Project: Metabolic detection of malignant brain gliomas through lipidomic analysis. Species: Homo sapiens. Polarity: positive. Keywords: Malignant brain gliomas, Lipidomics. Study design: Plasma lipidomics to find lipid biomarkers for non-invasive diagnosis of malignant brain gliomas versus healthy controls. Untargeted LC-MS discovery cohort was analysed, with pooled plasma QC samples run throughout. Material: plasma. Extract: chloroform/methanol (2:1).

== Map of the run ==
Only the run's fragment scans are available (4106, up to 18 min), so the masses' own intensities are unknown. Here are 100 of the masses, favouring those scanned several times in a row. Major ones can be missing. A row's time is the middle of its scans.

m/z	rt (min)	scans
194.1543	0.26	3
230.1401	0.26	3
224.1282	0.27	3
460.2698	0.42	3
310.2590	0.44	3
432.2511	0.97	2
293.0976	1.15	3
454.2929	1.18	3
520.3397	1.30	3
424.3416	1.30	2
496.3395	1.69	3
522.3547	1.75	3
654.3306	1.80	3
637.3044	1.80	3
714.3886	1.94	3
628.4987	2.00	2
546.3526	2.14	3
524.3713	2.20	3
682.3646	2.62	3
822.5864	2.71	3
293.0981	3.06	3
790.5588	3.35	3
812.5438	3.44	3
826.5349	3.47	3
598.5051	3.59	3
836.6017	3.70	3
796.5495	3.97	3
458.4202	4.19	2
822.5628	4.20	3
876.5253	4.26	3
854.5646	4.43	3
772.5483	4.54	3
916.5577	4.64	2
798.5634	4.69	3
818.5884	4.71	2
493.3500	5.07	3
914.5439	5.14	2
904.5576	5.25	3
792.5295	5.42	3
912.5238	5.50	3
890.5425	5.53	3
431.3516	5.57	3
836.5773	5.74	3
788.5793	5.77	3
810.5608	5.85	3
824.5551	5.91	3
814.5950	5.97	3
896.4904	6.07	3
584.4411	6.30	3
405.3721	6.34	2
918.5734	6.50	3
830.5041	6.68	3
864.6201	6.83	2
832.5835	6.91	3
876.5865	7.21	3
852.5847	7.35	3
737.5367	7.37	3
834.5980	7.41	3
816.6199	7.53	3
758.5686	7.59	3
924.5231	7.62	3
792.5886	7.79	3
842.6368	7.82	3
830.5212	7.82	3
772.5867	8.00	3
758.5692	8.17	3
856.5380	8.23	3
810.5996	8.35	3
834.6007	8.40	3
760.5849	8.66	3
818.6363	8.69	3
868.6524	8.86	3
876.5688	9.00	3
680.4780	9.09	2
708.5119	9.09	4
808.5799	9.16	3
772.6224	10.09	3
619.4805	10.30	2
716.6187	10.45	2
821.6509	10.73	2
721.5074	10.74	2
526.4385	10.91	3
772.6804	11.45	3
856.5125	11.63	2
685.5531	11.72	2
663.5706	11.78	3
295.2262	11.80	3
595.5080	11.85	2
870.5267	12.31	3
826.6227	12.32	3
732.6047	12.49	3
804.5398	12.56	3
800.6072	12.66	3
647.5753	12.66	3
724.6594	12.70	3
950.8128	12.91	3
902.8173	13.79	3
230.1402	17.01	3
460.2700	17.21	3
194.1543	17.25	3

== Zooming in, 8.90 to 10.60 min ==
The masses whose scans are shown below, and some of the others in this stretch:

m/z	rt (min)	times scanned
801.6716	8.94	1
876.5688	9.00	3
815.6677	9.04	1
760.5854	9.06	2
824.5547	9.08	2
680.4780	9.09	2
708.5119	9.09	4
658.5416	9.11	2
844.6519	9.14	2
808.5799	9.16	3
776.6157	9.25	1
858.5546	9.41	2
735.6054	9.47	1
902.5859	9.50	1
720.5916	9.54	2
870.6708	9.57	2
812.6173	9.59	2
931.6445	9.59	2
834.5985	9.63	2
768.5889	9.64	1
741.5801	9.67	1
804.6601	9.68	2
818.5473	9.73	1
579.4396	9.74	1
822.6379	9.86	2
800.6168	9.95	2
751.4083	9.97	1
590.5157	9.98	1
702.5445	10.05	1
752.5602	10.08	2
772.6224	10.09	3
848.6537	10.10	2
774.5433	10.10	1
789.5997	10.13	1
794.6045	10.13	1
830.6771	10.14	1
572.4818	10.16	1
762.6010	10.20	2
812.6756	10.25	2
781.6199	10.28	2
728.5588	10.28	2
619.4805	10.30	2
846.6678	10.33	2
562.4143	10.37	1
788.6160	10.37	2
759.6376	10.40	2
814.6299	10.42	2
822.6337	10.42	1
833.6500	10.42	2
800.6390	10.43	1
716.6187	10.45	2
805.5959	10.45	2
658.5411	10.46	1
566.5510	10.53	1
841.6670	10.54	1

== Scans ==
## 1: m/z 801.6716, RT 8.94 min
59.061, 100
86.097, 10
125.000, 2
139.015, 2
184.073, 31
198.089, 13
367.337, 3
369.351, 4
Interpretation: By mass alone: 86.097 C5H12N+, 59.061 C2H7N2+. Formula: undetermined. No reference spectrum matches.

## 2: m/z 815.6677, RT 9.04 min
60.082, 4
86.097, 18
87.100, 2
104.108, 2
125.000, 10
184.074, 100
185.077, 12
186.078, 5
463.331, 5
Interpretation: A weak lead: PC O-38:3, C46H88NO7P, [M+NH4]+. (p = 0.56).
Peak formulas, by exact mass:
  463.331: C23H48N2O5P+
  125.000: C2H6O4P+
  86.097: C5H12N+

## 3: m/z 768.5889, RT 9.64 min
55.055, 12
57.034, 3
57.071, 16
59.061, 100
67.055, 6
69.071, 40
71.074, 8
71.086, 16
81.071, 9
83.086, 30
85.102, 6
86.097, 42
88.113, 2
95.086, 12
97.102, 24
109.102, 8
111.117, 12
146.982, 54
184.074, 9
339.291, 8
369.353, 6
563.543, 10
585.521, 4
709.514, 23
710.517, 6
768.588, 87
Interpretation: Best ion formula, uncertain: C42H84NNaO7P+. (p = 0.50).
Peak formulas, by exact mass:
  768.588: C42H84NNaO7P+ (precursor)
  709.514: C39H75NaO7P+ (C3H9N lost)
  369.353: C27H45+
  146.982: C2H5NaO4P+
  111.117: C8H15+
  109.102: C8H13+
  97.102: C7H13+
  95.086: C7H11+
  86.097: C5H12N+
  85.102: C6H13+
  83.086: C6H11+
  81.071: C6H9+
  71.086: C5H11+
  69.071: C5H9+
  67.055: C5H7+
  57.071: C4H9+
  55.055: C4H7+

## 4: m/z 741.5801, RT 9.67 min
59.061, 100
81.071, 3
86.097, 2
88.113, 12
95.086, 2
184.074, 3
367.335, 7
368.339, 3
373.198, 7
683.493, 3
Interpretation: By mass alone: 88.113 C5H14N+, 59.061 C2H7N2+. Formula: undetermined. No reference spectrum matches.

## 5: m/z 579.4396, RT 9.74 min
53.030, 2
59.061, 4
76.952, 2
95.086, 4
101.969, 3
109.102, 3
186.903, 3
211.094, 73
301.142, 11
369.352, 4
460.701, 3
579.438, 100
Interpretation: C36H60NaO4+; most likely C36H60O4 as [M+Na]+. No structure assigned. (p = 0.78). Likely class: Steroids and steroid derivatives.
Peak formulas, by exact mass:
  579.438: C36H60NaO4+ (precursor)
  301.142: C16H22NaO4+
  211.094: C9H16NaO4+
  95.086: C7H11+
Structure candidates for C36H60O4 [M+Na]+, most likely first:
  CC(C)CCCC(C)C1CCC2C3CC=C4CC(OC(=O)CCCCCCCC(=O)O)CCC4(C)C3CCC12C, p=46%
  COC(=O)CC(CC(C)C)C(=O)OC1CCC2(C)C(=CCC3C2CCC2(C)C(C(C)CCCC(C)C)CCC32)C1, p=6%
  not listed, p=48%

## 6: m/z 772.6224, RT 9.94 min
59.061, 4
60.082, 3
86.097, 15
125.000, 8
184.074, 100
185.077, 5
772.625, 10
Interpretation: Level 3: PC O-36:2 | C44H86NO7P | [M+H]+.
Peak formulas, by exact mass:
  772.625: C44H87NO7P+ (precursor)
  125.000: C2H6O4P+
  86.097: C5H12N+

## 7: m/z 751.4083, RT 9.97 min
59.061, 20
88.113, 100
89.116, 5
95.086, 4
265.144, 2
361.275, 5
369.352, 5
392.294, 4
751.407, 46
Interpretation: By mass alone: 88.113 C5H14N+, 59.061 C2H7N2+. Formula: undetermined. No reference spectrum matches.

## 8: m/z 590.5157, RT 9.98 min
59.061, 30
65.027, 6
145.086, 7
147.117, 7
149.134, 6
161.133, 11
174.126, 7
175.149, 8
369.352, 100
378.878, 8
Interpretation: By mass alone: 161.133 C12H17+, 149.134 C11H17+, 147.117 C11H15+, 59.061 C2H7N2+. Formula: undetermined. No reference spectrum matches.

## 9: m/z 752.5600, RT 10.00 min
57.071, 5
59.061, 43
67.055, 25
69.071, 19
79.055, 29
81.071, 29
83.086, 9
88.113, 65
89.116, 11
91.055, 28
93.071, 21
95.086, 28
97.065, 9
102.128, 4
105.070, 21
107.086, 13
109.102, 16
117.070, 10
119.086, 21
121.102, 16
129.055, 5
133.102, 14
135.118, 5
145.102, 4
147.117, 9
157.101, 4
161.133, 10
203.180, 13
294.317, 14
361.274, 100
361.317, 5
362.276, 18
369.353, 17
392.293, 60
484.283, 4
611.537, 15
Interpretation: A weak lead: PE O-38:5, C43H78NO7P, [M+H]+. (p = 0.50).
Peak formulas, by exact mass:
  392.293: C20H43NO4P+
  369.353: C27H45+
  361.274: C23H37O3+
  294.317: C20H40N+
  203.180: C15H23+
  161.133: C12H17+
  147.117: C11H15+
  135.118: C10H15+
  133.102: C10H13+
  129.055: C6H9O3+
  121.102: C9H13+
  119.086: C9H11+
  117.070: C9H9+
  109.102: C8H13+
  107.086: C8H11+
  105.070: C8H9+
  97.065: C6H9O+
  95.086: C7H11+
  93.071: C7H9+
  91.055: C7H7+
  88.113: C5H14N+
  83.086: C6H11+
  81.071: C6H9+
  79.055: C6H7+
  69.071: C5H9+
  67.055: C5H7+
  57.071: C4H9+

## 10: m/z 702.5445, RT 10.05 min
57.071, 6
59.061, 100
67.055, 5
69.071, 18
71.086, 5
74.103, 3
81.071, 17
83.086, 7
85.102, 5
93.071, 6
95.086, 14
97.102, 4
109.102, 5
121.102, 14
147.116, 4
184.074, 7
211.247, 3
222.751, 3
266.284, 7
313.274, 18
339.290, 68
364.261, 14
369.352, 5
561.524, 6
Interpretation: Best ion formula, uncertain: C39H77NO7P+. (p = 0.86). Likely class: Glycerophospholipids.
Peak formulas, by exact mass:
  561.524: C37H69O3+ (C2H8NO4P lost)
  369.352: C27H45+
  364.261: C18H39NO4P+
  339.290: C21H39O3+
  313.274: C19H37O3+
  266.284: C18H36N+
  121.102: C9H13+
  109.102: C8H13+
  97.102: C7H13+
  95.086: C7H11+
  93.071: C7H9+
  85.102: C6H13+
  83.086: C6H11+
  81.071: C6H9+
  71.086: C5H11+
  69.071: C5H9+
  67.055: C5H7+
  57.071: C4H9+

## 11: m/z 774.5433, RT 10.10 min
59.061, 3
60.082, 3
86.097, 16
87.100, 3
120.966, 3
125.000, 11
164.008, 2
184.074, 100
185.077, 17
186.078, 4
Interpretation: Elutes with scan 9, and the two masses fit one molecule, C43H78NO7P, as [M+H]+ there and [M+Na]+ here. So this ion is probably C43H78NNaO7P+.
Peak formulas, by exact mass:
  86.097: C5H12N+

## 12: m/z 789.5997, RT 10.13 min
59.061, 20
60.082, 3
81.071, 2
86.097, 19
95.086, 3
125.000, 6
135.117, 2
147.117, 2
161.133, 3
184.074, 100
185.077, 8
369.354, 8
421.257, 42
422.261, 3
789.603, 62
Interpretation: By mass alone: 86.097 C5H12N+, 59.061 C2H7N2+. Formula: undetermined. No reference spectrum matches.

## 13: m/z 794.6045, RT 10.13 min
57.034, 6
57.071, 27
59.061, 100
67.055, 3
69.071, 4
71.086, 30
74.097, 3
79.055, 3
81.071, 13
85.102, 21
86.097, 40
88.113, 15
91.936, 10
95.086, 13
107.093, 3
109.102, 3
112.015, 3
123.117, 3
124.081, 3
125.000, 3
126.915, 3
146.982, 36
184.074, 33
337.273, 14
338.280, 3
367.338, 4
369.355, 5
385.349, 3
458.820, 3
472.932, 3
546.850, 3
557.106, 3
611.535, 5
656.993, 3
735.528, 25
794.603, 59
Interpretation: Elutes with scan 6, and the two masses fit one molecule, C44H86NO7P, as [M+H]+ there and [M+Na]+ here. Going by this scan only: Composition C46H85NO7P+; not identified further. (p = 0.95). Likely class: Glycerophospholipids. A better scan would help confirm this.
Peak formulas, by exact mass:
  794.603: C46H85NO7P+ (precursor)
  369.355: C27H45+
  337.273: C21H37O3+
  95.086: C7H11+
  88.113: C5H14N+
  86.097: C5H12N+
  85.102: C6H13+
  81.071: C6H9+
  71.086: C5H11+
  57.071: C4H9+
  57.034: C3H5O+

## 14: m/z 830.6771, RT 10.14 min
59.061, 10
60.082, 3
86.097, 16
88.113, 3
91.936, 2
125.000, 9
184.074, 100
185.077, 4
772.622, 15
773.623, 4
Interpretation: By mass alone: 86.097 C5H12N+, 59.061 C2H7N2+. Formula: undetermined. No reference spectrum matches.

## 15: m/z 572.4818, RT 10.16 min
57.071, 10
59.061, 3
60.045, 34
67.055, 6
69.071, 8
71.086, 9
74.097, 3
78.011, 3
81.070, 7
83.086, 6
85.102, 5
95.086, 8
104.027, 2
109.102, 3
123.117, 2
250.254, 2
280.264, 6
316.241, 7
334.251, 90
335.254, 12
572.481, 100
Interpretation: By mass alone: 95.086 C7H11+, 85.102 C6H13+, 83.086 C6H11+, 81.070 C6H9+, 71.086 C5H11+, 69.071 C5H9+, 67.055 C5H7+, 60.045 C2H6NO+, 57.071 C4H9+. Formula: undetermined. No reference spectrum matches.

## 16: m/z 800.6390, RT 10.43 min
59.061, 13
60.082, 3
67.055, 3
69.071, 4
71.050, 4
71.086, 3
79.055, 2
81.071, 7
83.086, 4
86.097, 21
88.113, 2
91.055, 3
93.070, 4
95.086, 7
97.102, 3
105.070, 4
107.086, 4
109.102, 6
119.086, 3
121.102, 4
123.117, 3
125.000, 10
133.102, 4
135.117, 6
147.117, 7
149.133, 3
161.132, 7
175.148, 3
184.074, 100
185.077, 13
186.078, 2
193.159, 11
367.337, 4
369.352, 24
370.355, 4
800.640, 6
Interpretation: By mass alone: 161.132 C12H17+, 147.117 C11H15+, 135.117 C10H15+, 109.102 C8H13+, 95.086 C7H11+, 86.097 C5H12N+, 81.071 C6H9+, 59.061 C2H7N2+. Formula: undetermined. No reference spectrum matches.

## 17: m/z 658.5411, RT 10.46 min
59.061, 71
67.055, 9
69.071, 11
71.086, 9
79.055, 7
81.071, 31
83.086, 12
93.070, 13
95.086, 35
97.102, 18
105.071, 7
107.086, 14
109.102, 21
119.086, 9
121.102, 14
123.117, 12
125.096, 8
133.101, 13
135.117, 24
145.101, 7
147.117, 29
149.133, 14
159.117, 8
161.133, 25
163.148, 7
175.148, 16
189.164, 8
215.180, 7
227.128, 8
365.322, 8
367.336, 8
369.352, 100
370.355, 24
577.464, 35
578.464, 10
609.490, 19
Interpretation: C41H72NO5+; most likely C41H68O5 as [M+NH4]+. No structure assigned. (p = 0.94). Likely class: Steroids and steroid derivatives.
Peak formulas, by exact mass:
  609.490: C40H65O4+
  577.464: C39H61O3+
  369.352: C27H45+
  367.336: C27H43+
  365.322: C27H41+
  227.128: C12H19O4+
  215.180: C16H23+
  189.164: C14H21+
  175.148: C13H19+
  163.148: C12H19+
  161.133: C12H17+
  159.117: C12H15+
  149.133: C11H17+
  147.117: C11H15+
  145.101: C11H13+
  135.117: C10H15+
  133.101: C10H13+
  125.096: C8H13O+
  123.117: C9H15+
  121.102: C9H13+
  119.086: C9H11+
  109.102: C8H13+
  107.086: C8H11+
  105.071: C8H9+
  97.102: C7H13+
  95.086: C7H11+
  93.070: C7H9+
  83.086: C6H11+
  81.071: C6H9+
  79.055: C6H7+
  71.086: C5H11+
  69.071: C5H9+
  67.055: C5H7+

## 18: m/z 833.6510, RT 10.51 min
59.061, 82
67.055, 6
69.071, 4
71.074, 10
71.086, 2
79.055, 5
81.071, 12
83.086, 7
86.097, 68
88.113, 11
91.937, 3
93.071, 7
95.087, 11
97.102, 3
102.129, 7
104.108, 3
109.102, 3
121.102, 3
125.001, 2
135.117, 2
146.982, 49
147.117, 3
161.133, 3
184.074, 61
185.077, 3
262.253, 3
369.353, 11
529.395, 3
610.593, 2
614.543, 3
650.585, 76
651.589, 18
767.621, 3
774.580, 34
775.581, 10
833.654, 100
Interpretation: C47H91N2NaO6P+; most likely C47H91N2O6P as [M+Na]+. No structure assigned. (p = 0.93). Likely class: Sphingolipids.
Peak formulas, by exact mass:
  833.654: C47H91N2NaO6P+ (precursor)
  774.580: C44H82NNaO6P+ (C3H9N lost)
  146.982: C2H5NaO4P+
  121.102: C9H13+
  102.129: C6H16N+
  95.087: C7H11+
  93.071: C7H9+
  88.113: C5H14N+
  86.097: C5H12N+
  83.086: C6H11+
  81.071: C6H9+
  79.055: C6H7+
  69.071: C5H9+
  67.055: C5H7+
  59.061: C2H7N2+

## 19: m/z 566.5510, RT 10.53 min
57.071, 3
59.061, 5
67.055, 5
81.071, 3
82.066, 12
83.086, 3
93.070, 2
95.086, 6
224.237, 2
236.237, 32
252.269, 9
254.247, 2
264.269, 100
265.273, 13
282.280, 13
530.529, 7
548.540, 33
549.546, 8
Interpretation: Fragments are those of a ceramide. Mass fits Cer 36:1;O2, C36H71NO3, as [M+H]+.
Peak formulas, by exact mass:
  548.540: C36H70NO2+ (H2O lost)
  530.529: C36H68NO+ (2 H2O lost)
  282.280: C18H36NO+
  264.269: C18H34N+
  252.269: C17H34N+
  236.237: C16H30N+
  95.086: C7H11+
  82.066: C5H8N+
  67.055: C5H7+

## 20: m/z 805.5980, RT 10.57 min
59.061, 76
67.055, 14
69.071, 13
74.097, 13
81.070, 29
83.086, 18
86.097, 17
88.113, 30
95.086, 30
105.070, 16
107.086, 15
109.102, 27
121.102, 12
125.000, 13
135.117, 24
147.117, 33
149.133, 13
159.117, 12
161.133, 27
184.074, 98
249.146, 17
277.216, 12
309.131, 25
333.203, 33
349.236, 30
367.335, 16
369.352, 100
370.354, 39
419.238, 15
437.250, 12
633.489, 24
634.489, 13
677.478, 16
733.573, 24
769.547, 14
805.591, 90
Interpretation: By mass alone: 161.133 C12H17+, 159.117 C12H15+, 149.133 C11H17+, 147.117 C11H15+, 135.117 C10H15+, 121.102 C9H13+, 109.102 C8H13+, 107.086 C8H11+, 105.070 C8H9+, 95.086 C7H11+, 88.113 C5H14N+, 86.097 C5H12N+, 83.086 C6H11+, 81.070 C6H9+, 74.097 C4H12N+, 69.071 C5H9+, 67.055 C5H7+, 59.061 C2H7N2+. Formula: undetermined. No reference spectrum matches.

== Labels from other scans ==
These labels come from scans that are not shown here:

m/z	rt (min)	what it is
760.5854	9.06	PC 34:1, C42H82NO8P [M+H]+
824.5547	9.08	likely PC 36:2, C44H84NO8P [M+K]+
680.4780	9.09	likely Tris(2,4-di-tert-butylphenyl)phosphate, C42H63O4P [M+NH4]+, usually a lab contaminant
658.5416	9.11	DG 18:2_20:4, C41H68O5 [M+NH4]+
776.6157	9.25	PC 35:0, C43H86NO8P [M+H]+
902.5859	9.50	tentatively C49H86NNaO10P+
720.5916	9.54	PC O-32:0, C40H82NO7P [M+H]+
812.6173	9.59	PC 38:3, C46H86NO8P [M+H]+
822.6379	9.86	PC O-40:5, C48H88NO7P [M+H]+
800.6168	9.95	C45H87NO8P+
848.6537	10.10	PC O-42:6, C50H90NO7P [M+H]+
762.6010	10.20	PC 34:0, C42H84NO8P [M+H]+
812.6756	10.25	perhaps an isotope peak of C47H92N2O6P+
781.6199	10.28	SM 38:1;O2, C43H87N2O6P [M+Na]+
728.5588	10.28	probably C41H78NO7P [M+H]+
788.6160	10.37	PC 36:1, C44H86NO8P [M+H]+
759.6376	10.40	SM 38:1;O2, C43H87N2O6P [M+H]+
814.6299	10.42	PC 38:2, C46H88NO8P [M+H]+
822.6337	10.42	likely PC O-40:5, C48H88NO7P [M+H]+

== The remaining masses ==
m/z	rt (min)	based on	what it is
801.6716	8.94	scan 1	unassigned
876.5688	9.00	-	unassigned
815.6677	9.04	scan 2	tentatively PC O-38:3, C46H88NO7P [M+NH4]+
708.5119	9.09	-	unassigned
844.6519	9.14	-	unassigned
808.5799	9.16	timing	probably [M+Na]+ of the molecule that gives 824.5547 (likely PC 36:2)
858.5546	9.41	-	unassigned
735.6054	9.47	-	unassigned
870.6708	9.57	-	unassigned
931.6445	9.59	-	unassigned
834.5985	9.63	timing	probably [M+Na]+ of the molecule that gives 812.6173 (PC 38:3)
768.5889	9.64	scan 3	tentatively C42H84NNaO7P+
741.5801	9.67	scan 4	unassigned
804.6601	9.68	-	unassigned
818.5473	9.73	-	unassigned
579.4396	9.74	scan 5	probably C36H60O4 [M+Na]+
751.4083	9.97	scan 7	unassigned
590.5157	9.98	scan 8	unassigned
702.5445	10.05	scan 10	tentatively C39H77NO7P+
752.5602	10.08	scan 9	tentatively PE O-38:5, C43H78NO7P [M+H]+
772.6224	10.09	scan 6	PC O-36:2, C44H86NO7P [M+H]+
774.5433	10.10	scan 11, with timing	probably [M+Na]+ of the molecule that gives 752.5602 (tentatively PE O-38:5)
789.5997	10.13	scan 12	unassigned
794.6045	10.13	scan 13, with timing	probably C46H85NO7P+, though it may just be [M+Na]+ of the molecule that gives 772.6224 (PC O-36:2)
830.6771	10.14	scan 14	unassigned
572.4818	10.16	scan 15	unassigned
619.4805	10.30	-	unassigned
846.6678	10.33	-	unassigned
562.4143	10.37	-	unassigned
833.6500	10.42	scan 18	probably C47H91N2O6P [M+Na]+
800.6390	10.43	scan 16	unassigned
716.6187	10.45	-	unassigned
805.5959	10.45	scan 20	unassigned
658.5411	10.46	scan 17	probably C41H68O5 [M+NH4]+
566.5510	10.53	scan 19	Cer 36:1;O2, C36H71NO3 [M+H]+
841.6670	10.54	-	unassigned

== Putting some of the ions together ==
- At 9.08 min, 2 masses probably come from one molecule, likely PC 36:2 (C44H84NO8P): 824.5547 [M+K]+ and 808.5799 [M+Na]+.
- At 9.59 min, 2 masses probably come from one molecule, PC 38:3 (C46H86NO8P): 812.6173 [M+H]+ and 834.5985 [M+Na]+.
- At 10.08 min, 2 masses probably come from one molecule, tentatively PE O-38:5 (C43H78NO7P): 752.5602 [M+H]+ and 774.5433 [M+Na]+.